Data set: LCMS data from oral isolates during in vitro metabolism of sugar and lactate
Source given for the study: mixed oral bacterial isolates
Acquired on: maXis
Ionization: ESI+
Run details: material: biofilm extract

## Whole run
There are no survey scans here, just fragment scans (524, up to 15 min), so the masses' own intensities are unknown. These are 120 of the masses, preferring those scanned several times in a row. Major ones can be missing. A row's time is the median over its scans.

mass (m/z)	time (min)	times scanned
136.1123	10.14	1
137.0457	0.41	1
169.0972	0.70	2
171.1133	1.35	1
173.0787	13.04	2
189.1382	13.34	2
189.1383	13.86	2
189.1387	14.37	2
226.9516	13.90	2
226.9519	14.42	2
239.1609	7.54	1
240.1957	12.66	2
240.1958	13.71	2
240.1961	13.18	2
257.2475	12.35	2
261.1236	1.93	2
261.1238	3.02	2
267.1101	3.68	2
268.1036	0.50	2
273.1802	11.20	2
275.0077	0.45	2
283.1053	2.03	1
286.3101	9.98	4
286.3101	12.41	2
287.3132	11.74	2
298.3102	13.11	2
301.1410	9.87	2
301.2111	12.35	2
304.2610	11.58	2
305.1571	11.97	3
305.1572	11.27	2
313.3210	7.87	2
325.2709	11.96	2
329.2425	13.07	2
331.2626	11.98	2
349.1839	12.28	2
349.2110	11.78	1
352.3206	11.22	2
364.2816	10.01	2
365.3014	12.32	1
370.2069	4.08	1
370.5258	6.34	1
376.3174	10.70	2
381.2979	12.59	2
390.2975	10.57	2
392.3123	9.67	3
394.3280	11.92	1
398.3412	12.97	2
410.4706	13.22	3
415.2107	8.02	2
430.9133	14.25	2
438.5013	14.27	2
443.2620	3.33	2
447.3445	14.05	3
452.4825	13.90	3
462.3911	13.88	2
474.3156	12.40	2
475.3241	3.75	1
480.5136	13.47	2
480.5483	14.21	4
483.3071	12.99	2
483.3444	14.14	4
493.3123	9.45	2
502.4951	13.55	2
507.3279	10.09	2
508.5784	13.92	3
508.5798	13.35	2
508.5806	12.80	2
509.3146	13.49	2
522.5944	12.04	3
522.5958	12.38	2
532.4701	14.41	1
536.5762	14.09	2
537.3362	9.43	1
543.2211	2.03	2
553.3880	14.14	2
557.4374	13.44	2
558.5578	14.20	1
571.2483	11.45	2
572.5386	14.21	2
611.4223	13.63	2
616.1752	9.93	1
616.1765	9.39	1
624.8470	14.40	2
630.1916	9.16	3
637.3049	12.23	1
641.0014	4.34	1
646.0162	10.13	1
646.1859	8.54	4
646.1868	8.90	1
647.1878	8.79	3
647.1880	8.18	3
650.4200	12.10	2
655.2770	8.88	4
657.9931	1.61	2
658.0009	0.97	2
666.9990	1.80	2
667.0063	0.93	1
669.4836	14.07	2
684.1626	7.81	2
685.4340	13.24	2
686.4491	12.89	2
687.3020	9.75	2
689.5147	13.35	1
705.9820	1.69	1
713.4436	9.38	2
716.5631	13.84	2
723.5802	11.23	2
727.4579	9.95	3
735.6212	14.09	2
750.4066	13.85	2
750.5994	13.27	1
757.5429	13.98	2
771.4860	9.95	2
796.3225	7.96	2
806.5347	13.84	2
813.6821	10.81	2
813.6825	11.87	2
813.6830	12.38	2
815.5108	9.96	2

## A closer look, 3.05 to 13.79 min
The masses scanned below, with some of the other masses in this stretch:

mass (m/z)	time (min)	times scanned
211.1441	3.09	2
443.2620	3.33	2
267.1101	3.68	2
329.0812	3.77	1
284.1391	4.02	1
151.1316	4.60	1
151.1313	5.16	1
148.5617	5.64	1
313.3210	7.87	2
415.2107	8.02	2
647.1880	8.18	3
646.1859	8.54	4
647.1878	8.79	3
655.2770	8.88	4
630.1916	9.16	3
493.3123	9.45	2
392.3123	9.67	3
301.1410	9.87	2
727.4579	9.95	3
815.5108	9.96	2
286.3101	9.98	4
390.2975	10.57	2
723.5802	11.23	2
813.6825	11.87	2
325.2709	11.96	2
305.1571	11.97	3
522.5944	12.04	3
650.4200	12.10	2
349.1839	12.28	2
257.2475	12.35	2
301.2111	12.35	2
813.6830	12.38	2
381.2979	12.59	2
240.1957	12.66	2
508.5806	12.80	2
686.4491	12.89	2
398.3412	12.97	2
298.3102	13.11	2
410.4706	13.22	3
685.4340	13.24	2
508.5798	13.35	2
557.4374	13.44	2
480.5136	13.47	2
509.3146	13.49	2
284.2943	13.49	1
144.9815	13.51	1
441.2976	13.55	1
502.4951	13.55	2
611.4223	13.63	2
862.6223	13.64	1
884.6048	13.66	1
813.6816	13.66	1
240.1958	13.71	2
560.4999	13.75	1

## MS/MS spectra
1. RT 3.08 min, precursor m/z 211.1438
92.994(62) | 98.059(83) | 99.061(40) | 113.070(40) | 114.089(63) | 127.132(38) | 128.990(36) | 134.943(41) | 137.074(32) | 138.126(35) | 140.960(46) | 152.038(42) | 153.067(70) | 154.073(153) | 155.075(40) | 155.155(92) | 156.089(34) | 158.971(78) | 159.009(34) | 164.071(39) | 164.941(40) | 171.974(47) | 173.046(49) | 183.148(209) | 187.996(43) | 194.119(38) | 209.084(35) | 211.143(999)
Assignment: Tentatively Cyclo(proline-leucine), CC(C)CC1NC(=O)C2CCCN2C1=O or a related isomer (C11H18N2O2, [M+H]+).

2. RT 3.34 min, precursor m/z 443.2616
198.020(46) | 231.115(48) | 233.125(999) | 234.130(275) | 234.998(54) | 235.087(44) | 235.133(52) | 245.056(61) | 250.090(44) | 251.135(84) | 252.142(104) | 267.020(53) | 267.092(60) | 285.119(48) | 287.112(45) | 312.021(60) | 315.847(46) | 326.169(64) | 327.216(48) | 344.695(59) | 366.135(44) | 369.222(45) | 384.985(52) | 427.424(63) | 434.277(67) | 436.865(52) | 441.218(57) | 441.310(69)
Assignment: Composition C22H36N4NaO4+; not identified further. This scan alone may not settle the call.
Assigned peaks:
  369.222 C19H30N4NaO2+ loss of C3H6O2
  326.169 C18H25NNaO3+
  287.112 C12H16N4NaO3+
  285.119 C14H18N2NaO3+
  251.135 C11H20N2NaO3+
  245.056 C10H10N2NaO4+
  235.087 C15H11N2O+

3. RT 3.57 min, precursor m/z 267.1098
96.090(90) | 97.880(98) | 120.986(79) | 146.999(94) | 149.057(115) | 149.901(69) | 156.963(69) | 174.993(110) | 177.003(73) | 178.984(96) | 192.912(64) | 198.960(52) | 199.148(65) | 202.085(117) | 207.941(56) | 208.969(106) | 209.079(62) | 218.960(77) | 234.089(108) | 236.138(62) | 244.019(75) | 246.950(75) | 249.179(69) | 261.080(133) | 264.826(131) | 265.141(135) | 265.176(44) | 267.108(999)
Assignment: Composition C14H16N2NaO2+; not identified further. Another ion of the same compound would help confirm this.

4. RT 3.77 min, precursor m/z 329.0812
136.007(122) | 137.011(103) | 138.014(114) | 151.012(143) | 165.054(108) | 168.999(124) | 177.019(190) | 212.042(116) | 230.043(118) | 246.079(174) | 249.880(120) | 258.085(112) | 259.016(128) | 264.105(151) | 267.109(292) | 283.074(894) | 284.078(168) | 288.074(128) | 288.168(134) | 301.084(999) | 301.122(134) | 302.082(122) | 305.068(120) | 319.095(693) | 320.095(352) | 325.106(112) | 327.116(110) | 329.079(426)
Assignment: Mass differences fit CO to 301.084, CH2O2 to 283.074.

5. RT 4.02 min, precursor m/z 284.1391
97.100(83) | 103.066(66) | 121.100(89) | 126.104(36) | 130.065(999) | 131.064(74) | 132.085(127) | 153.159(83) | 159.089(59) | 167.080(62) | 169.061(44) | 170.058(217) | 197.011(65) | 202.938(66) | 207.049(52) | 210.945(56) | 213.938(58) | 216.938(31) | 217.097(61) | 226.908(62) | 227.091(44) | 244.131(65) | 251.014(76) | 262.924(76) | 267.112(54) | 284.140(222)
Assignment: cyclo(L-Trp-L-Pro), O=C1NC(Cc2c[nH]c3ccccc23)C(=O)N2CCCC12 or a close isomer (C16H17N3O2, [M+H]+). This scan alone may not settle the call.
Assigned peaks:
  284.140 C16H18N3O2+ precursor
  267.112 C16H15N2O2+ loss of NH3
  244.131 C15H18NO2+ loss of CN2
  217.097 C12H13N2O2+ loss of C4H5N
  170.058 C11H8NO+
  167.080 C8H11N2O2+
  130.065 C9H8N+
  121.100 C9H13+
  97.100 C7H13+

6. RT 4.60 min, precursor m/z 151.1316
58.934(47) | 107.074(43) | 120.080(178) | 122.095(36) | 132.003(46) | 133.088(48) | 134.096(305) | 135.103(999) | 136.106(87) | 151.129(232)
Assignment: Tentative composition C10H16N+. What was isolated is the M+1 isotope of that ion.

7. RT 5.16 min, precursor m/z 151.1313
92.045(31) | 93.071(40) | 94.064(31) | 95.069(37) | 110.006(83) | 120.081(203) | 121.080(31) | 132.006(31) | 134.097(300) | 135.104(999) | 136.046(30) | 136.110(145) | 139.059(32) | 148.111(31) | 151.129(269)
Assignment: Tentative composition C10H16N+. What was isolated is the M+1 isotope of that ion.

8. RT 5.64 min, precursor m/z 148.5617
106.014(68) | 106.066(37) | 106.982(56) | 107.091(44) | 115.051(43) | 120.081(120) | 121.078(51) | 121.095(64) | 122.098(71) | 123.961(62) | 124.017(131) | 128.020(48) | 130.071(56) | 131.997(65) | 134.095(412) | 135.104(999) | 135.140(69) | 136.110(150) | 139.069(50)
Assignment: Unassigned.

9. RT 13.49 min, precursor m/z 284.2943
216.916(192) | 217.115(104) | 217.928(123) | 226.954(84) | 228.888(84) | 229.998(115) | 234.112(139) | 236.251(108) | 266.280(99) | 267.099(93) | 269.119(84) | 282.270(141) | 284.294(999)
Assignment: Tentative composition C18H38NO+. This scan alone may not settle the call.

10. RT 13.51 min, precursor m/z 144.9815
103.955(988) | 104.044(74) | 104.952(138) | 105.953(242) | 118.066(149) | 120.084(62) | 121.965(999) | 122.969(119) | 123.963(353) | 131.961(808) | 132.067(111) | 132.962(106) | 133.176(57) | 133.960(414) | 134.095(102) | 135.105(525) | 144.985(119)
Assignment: Likely inorganic or metal-containing ion.

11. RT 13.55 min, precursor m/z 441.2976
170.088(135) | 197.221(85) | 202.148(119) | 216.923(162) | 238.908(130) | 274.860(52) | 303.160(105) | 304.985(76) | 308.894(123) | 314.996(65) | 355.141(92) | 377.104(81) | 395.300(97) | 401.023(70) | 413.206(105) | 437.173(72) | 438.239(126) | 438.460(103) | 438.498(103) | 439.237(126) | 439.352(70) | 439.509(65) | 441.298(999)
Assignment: Tentative composition C26H42NaO4+. Another ion of the same compound would help confirm this.

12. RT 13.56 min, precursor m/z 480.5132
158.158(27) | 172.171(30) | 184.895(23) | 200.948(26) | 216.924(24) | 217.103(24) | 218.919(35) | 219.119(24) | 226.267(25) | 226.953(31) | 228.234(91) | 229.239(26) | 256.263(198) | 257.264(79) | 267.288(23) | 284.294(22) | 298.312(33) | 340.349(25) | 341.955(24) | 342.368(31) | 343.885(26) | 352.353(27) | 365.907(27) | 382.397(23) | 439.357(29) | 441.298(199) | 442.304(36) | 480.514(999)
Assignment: Tentative composition C32H66NO+. This scan alone may not settle the call.

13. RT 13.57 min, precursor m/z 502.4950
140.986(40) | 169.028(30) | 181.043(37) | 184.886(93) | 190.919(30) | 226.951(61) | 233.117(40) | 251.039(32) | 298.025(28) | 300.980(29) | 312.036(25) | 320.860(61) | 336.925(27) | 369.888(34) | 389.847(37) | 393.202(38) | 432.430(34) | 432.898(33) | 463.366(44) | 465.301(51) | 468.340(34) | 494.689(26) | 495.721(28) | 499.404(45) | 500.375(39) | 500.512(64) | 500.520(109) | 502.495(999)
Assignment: Tentative composition C32H65NNaO+. Another ion of the same compound would help confirm this.

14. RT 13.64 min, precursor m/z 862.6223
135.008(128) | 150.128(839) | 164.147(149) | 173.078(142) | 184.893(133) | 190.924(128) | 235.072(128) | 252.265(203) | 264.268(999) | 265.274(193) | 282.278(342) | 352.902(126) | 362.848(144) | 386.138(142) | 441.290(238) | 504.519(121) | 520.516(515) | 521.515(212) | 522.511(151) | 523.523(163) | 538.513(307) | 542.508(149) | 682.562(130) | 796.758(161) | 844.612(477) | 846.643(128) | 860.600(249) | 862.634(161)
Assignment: Probably Hex2Cer 34:1;O2, C46H87NO13, as [M+H]+.
Assigned peaks:
  844.612 C46H86NO12+ loss of H2O
  682.562 C40H76NO7+
  542.508 C33H68NO4+
  538.513 C34H68NO3+
  282.278 C18H36NO+
  264.268 C18H34N+
  150.128 C10H16N+

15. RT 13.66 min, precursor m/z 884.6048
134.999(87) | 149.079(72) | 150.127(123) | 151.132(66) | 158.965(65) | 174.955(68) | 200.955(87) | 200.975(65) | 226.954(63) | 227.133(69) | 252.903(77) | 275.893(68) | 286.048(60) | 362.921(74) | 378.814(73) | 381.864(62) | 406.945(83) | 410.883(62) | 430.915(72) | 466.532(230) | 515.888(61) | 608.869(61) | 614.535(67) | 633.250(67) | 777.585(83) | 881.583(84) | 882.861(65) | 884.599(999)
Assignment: Comes out with scan 14, and together they fit one molecule, C46H87NO13, as [M+H]+ there and [M+Na]+ here. The ion is then C46H87NNaO13+.

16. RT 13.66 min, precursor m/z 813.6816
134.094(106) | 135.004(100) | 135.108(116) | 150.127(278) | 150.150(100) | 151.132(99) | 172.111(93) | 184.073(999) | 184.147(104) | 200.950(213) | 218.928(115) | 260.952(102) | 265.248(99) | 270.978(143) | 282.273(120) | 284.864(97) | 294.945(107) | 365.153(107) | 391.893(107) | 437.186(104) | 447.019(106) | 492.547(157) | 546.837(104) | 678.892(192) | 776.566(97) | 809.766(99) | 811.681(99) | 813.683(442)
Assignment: Tentative composition C47H94N2O6P+. This scan alone may not settle the call.

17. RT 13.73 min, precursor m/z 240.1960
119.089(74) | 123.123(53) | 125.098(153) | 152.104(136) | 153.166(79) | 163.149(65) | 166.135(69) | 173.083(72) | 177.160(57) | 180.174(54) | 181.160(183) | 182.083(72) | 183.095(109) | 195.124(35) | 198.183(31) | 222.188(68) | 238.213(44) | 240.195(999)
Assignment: Tentative composition C14H26NO2+. This scan alone may not settle the call.

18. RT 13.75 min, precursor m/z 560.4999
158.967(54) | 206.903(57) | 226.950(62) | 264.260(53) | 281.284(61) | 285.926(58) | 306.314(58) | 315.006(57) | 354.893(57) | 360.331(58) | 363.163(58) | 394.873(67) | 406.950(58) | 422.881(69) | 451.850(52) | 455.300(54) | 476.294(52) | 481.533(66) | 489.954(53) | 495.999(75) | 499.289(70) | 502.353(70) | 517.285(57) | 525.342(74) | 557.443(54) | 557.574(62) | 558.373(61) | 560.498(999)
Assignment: Composition C34H67NNaO3+; not identified further. Another ion of the same compound would help confirm this.

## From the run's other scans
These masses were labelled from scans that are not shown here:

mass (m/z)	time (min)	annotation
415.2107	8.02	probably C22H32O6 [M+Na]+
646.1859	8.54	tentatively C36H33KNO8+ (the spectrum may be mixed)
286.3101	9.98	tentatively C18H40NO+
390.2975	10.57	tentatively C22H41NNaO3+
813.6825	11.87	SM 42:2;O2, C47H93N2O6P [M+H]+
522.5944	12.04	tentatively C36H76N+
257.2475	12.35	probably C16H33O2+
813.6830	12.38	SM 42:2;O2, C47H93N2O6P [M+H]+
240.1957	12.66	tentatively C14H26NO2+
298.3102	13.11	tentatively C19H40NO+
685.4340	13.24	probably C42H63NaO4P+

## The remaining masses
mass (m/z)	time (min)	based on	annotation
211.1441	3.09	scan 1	tentatively Cyclo(proline-leucine) or an isomer, C11H18N2O2 [M+H]+
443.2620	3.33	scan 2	probably C22H36N4NaO4+
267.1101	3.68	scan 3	probably C14H16N2NaO2+
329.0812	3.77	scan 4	no label
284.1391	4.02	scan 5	likely cyclo(L-Trp-L-Pro) or an isomer, C16H17N3O2 [M+H]+
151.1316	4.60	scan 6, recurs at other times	perhaps an isotope peak of C10H16N+ (perhaps background, or a peak's tail)
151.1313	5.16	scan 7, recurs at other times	perhaps an isotope peak of C10H16N+ (perhaps background, or a peak's tail)
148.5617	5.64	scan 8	no label
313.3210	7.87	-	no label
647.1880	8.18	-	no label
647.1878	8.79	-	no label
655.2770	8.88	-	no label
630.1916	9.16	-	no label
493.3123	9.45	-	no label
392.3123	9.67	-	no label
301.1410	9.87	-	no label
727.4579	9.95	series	probably an ethoxylated polymer, one of a series with steps of C2H4O
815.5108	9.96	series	probably an ethoxylated polymer, one of a series with steps of C2H4O
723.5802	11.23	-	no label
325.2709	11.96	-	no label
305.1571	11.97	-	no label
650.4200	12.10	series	probably an ethoxylated polymer, one of a series with steps of C2H4O
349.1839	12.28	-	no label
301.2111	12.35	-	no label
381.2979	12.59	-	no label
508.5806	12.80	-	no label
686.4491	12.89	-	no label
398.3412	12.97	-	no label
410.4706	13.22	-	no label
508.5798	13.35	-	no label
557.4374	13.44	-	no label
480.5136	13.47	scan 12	tentatively C32H66NO+
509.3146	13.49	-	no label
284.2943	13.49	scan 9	tentatively C18H38NO+
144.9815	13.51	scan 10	probably an inorganic or metal-containing ion
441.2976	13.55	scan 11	tentatively C26H42NaO4+
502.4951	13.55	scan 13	tentatively C32H65NNaO+
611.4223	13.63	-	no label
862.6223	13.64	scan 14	likely Hex2Cer 34:1;O2, C46H87NO13 [M+H]+
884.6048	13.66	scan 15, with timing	probably [M+Na]+ of the molecule that gives 862.6223 (likely Hex2Cer 34:1;O2)
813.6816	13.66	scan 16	tentatively C47H94N2O6P+
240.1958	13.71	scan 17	tentatively C14H26NO2+
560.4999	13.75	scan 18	probably C34H67NNaO3+

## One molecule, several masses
- At 13.64 min, 2 masses probably come from one molecule, likely Hex2Cer 34:1;O2 (C46H87NO13): 862.6223 [M+H]+ and 884.6048 [M+Na]+.